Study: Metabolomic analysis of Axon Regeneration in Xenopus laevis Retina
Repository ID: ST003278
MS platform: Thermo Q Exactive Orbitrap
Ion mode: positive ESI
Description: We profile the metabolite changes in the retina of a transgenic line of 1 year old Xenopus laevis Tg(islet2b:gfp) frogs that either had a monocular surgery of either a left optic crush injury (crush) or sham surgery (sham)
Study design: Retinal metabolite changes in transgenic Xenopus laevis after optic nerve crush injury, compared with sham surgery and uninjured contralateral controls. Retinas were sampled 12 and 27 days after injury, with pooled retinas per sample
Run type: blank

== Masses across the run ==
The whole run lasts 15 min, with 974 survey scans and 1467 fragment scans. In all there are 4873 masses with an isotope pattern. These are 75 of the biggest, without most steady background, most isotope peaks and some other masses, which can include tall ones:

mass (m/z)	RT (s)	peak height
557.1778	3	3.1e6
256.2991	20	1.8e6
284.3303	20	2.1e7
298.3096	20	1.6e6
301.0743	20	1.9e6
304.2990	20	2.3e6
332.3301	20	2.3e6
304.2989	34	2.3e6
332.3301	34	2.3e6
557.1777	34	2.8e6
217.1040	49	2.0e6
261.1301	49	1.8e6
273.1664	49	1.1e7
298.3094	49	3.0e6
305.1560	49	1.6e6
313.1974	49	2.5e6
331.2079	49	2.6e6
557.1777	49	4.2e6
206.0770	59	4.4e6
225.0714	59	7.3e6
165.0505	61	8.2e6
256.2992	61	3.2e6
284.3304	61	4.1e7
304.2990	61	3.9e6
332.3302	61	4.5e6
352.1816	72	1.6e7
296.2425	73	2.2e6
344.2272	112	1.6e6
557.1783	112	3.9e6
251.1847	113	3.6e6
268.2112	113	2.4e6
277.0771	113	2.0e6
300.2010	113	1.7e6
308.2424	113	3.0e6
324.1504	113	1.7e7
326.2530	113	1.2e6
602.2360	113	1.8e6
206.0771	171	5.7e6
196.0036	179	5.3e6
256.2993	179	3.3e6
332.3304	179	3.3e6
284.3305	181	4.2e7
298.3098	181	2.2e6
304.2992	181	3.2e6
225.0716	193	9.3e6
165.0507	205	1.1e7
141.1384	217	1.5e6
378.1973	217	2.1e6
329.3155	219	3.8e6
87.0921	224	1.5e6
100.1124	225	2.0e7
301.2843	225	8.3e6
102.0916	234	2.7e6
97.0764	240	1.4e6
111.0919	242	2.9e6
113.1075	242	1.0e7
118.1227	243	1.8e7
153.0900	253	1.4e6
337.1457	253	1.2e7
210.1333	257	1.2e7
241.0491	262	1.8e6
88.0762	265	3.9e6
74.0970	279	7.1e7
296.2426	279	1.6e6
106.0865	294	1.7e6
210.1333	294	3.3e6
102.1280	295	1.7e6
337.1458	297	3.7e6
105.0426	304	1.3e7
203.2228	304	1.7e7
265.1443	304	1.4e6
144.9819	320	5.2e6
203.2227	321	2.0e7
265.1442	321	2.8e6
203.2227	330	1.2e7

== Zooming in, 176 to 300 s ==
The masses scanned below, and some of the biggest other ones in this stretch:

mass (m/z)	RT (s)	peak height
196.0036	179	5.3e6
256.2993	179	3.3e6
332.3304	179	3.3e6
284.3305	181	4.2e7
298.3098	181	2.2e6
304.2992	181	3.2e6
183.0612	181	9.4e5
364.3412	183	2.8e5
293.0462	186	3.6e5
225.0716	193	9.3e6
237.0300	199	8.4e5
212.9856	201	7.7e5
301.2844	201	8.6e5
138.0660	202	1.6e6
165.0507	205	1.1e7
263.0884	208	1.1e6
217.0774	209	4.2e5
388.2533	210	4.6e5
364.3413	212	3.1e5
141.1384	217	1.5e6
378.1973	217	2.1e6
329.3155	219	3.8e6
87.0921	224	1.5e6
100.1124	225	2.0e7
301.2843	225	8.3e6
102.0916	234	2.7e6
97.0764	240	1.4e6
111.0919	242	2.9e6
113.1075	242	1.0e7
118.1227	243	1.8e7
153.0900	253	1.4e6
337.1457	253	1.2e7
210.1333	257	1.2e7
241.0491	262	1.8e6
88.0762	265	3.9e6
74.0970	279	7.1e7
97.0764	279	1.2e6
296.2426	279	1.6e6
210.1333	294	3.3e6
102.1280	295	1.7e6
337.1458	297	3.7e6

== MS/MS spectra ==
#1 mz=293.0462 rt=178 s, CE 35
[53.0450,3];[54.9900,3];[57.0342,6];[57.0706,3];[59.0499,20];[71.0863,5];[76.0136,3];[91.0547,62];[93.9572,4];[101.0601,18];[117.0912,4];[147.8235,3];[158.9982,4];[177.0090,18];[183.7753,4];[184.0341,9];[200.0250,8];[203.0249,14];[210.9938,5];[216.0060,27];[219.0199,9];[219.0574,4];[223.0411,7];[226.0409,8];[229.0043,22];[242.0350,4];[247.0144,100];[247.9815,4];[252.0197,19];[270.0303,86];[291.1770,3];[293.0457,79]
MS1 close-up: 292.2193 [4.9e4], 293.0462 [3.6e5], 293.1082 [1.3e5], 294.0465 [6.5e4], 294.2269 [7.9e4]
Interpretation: Small ions: 91.0547 C7H7+, 71.0863 C5H11+, 59.0499 C3H7O+, 57.0342 C3H5O+. Possible markers: 91.0547 (benzyl or tropylium).

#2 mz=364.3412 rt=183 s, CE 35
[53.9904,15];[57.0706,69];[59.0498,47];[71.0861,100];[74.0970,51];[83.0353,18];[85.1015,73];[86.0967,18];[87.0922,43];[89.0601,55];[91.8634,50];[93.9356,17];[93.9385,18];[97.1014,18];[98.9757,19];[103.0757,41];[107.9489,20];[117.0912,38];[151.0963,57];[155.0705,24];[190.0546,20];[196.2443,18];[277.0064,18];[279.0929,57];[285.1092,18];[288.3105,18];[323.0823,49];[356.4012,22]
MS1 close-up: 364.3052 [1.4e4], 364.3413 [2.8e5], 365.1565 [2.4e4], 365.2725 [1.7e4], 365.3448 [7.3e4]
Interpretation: Best ion formula, uncertain: C20H46NO4+. A better scan would help confirm this.
Peaks: 57.0706 C4H9+ | 59.0498 C3H7O+ | 71.0861 C5H11+ | 85.1015 C6H13+ | 97.1014 C7H13+ | 103.0757 C5H11O2+ | 117.0912 C6H13O2+ | 151.0963 C6H15O4+

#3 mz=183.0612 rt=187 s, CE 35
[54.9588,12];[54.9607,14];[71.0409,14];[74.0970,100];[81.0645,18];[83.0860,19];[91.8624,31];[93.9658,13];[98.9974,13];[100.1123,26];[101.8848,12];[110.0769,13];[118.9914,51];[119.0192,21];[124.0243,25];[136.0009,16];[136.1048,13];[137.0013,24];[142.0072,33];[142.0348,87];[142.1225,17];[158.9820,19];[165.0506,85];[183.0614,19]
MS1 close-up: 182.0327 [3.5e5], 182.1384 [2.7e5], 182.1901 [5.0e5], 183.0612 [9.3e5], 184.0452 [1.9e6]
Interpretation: Precursor loses H2O to 165.0506. Small ions: 83.0860 C6H11+.

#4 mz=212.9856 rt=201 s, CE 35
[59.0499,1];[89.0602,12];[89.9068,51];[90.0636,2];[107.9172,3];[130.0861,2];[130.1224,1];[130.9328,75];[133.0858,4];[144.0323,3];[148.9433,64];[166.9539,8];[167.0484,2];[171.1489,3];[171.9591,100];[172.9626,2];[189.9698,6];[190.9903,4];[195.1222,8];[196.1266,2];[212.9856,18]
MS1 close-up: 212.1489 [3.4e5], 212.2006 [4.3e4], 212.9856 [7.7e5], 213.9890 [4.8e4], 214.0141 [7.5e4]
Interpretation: Reads as inorganic or metal-containing ion.

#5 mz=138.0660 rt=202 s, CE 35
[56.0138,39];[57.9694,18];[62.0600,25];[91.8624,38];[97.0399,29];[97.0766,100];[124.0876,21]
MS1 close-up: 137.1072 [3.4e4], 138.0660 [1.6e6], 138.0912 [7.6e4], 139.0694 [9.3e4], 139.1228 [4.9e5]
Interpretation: Best ion formula, uncertain: C6H8N3O+. The call may need more than this one scan.

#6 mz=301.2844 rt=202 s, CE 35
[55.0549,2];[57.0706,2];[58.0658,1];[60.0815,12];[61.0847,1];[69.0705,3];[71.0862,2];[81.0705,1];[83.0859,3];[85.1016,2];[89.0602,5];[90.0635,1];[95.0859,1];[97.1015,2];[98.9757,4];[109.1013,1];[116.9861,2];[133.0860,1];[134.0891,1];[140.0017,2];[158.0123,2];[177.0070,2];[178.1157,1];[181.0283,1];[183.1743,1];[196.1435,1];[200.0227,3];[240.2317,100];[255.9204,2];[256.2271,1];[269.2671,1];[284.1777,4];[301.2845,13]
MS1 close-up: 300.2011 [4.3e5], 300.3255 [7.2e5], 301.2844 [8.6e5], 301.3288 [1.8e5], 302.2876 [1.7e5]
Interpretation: Likely lauramidopropyl dimethylamine oxide, CCCCCCCCCCCC(=O)NCCC[N+](C)(C)[O-] or a close isomer (C17H36N2O2, [M+H]+).
Peaks: 60.0815 C3H10N+ | 240.2317 C15H30NO+ (loss of C2H7NO) | 301.2845 C17H37N2O2+ precursor

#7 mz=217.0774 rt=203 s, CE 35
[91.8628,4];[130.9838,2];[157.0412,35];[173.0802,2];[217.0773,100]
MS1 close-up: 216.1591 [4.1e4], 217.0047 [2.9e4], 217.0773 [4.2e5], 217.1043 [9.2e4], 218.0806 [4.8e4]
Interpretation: Best ion formula, uncertain: C13H14OP+.

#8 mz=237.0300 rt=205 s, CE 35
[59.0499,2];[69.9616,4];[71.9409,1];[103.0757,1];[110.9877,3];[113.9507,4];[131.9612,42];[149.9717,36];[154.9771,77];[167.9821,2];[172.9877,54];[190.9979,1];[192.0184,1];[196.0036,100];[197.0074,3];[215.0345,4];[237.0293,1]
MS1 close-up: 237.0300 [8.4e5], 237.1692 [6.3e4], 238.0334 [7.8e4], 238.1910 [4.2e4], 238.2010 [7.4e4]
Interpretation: Reads as inorganic or metal-containing ion.

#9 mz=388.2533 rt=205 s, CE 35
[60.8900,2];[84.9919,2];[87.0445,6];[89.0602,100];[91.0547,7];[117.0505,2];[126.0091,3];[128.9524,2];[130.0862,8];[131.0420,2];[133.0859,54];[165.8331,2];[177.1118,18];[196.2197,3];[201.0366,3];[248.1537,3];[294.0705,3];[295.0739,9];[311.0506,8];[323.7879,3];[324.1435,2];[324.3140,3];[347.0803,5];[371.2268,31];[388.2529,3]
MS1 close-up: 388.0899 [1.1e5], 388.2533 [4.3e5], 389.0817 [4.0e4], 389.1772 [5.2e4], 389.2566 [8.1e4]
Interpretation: Likely Octaethylene glycol, OCCOCCOCCOCCOCCOCCOCCOCCO (C16H34O9, [M+NH4]+). Class: Organooxygen compounds.
Peaks: 87.0445 C4H7O2+ | 89.0602 C4H9O2+ | 91.0547 C7H7+ | 133.0859 C6H13O3+ | 177.1118 C8H17O4+ | 371.2268 C16H35O9+ (loss of NH3) | 388.2529 C16H38NO9+ precursor
Structure candidates for C16H34O9 [M+NH4]+, most likely first: 0.88 Octaethylene glycol, OCCOCCOCCOCCOCCOCCOCCOCCO | 0.12 other

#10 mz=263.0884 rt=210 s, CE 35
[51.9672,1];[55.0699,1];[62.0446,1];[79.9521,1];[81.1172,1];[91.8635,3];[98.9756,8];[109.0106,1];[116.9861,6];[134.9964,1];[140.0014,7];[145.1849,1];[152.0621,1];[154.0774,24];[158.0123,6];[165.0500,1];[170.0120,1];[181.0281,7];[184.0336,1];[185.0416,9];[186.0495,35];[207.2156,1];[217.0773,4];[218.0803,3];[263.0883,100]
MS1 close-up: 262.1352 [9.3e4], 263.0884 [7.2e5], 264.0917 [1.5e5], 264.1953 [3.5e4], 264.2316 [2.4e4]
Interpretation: Precursor loses C6H6 to 185.0416. Candidate ion formulas, none certain: C18H15S+ 0.40.

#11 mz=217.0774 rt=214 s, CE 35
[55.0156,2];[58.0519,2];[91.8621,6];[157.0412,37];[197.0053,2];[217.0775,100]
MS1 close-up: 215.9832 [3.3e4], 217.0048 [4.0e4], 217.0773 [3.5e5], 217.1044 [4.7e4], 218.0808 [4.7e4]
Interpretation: Best ion formula, uncertain: C13H14OP+. A better scan would help confirm this.

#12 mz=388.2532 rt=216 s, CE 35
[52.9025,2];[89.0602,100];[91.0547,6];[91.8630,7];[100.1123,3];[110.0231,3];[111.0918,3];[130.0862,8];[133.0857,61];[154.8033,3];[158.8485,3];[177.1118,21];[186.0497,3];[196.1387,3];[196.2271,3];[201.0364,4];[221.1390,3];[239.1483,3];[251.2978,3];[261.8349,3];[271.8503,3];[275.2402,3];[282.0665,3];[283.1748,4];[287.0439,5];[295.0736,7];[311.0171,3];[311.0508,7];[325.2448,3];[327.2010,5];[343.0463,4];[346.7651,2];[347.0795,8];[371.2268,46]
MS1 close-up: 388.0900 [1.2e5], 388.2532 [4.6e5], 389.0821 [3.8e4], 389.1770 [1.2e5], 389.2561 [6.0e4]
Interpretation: Likely Octaethylene glycol, OCCOCCOCCOCCOCCOCCOCCOCCO (C16H34O9, [M+NH4]+). Class: Organooxygen compounds.
Peaks: 89.0602 C4H9O2+ | 91.0547 C7H7+ | 133.0857 C6H13O3+ | 177.1118 C8H17O4+ | 327.2010 C14H31O8+ (loss of C2H7NO) | 371.2268 C16H35O9+ (loss of NH3)
Structure candidates for C16H34O9 [M+NH4]+, most likely first: 0.88 Octaethylene glycol, OCCOCCOCCOCCOCCOCCOCCOCCO | 0.12 other

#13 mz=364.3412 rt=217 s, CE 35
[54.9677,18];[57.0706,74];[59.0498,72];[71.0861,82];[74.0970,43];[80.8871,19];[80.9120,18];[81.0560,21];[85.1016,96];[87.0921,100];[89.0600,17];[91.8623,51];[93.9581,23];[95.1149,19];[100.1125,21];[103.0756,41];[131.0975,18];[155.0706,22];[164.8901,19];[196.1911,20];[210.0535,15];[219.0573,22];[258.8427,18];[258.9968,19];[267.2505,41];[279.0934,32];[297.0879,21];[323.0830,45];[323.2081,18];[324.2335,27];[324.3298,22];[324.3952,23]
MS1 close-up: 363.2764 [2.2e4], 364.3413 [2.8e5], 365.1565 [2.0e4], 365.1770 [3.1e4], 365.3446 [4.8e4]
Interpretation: Best ion formula, uncertain: C20H46NO4+. The call may need more than this one scan. Much of the strong signal is not assigned to this ion.

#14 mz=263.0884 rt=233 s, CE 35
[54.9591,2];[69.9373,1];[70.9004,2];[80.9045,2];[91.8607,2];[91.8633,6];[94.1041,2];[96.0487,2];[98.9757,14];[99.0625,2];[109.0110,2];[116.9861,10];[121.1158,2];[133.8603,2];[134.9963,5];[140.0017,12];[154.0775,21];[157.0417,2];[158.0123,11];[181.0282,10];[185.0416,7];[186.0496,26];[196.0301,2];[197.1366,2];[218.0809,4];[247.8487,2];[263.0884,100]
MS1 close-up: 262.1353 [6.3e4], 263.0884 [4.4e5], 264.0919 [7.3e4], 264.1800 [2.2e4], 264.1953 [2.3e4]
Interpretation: Best ion formula, uncertain: C18H15S+.

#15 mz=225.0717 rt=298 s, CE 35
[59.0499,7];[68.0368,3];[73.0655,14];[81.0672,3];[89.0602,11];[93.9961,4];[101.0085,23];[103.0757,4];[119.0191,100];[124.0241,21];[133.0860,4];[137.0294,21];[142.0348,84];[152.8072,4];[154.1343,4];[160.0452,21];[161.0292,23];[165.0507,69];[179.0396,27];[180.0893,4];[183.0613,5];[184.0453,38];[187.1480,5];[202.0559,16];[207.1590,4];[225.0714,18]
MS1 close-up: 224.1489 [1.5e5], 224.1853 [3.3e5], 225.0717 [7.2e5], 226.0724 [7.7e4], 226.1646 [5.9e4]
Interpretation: Precursor loses C2H4O2 to 165.0507. Small ions: 73.0655 C4H9O+, 59.0499 C3H7O+.

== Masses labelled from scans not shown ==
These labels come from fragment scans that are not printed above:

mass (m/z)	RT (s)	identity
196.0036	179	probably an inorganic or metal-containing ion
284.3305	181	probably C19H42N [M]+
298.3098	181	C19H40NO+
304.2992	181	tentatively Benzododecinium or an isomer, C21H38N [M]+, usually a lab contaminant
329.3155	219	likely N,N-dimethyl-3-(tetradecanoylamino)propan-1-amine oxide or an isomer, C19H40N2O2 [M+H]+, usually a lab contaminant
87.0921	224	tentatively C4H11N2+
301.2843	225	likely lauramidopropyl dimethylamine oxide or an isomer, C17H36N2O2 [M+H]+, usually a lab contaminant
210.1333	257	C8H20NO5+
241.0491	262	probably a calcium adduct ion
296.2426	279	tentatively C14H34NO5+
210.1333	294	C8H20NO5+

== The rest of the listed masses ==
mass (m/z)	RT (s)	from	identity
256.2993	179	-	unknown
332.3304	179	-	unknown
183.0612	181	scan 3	unknown
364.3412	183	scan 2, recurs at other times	tentatively C20H46NO4+ (perhaps background, or a peak's tail)
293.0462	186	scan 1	unknown
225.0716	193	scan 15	unknown
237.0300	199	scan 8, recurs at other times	probably an inorganic or metal-containing ion (perhaps background, or a peak's tail)
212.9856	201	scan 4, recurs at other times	probably an inorganic or metal-containing ion (perhaps background, or a peak's tail)
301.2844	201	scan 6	likely lauramidopropyl dimethylamine oxide or an isomer, C17H36N2O2 [M+H]+, usually a lab contaminant
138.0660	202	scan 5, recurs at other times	tentatively C6H8N3O+ (perhaps background, or a peak's tail)
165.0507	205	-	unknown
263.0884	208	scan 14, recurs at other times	tentatively C18H15S+ (perhaps background, or a peak's tail)
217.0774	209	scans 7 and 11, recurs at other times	tentatively C13H14OP+ (perhaps background, or a peak's tail)
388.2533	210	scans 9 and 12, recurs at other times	likely Octaethylene glycol, C16H34O9 [M+NH4]+, usually a lab contaminant (perhaps background, or a peak's tail)
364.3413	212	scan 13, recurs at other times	tentatively C20H46NO4+ (the spectrum may be mixed) (perhaps background, or a peak's tail)
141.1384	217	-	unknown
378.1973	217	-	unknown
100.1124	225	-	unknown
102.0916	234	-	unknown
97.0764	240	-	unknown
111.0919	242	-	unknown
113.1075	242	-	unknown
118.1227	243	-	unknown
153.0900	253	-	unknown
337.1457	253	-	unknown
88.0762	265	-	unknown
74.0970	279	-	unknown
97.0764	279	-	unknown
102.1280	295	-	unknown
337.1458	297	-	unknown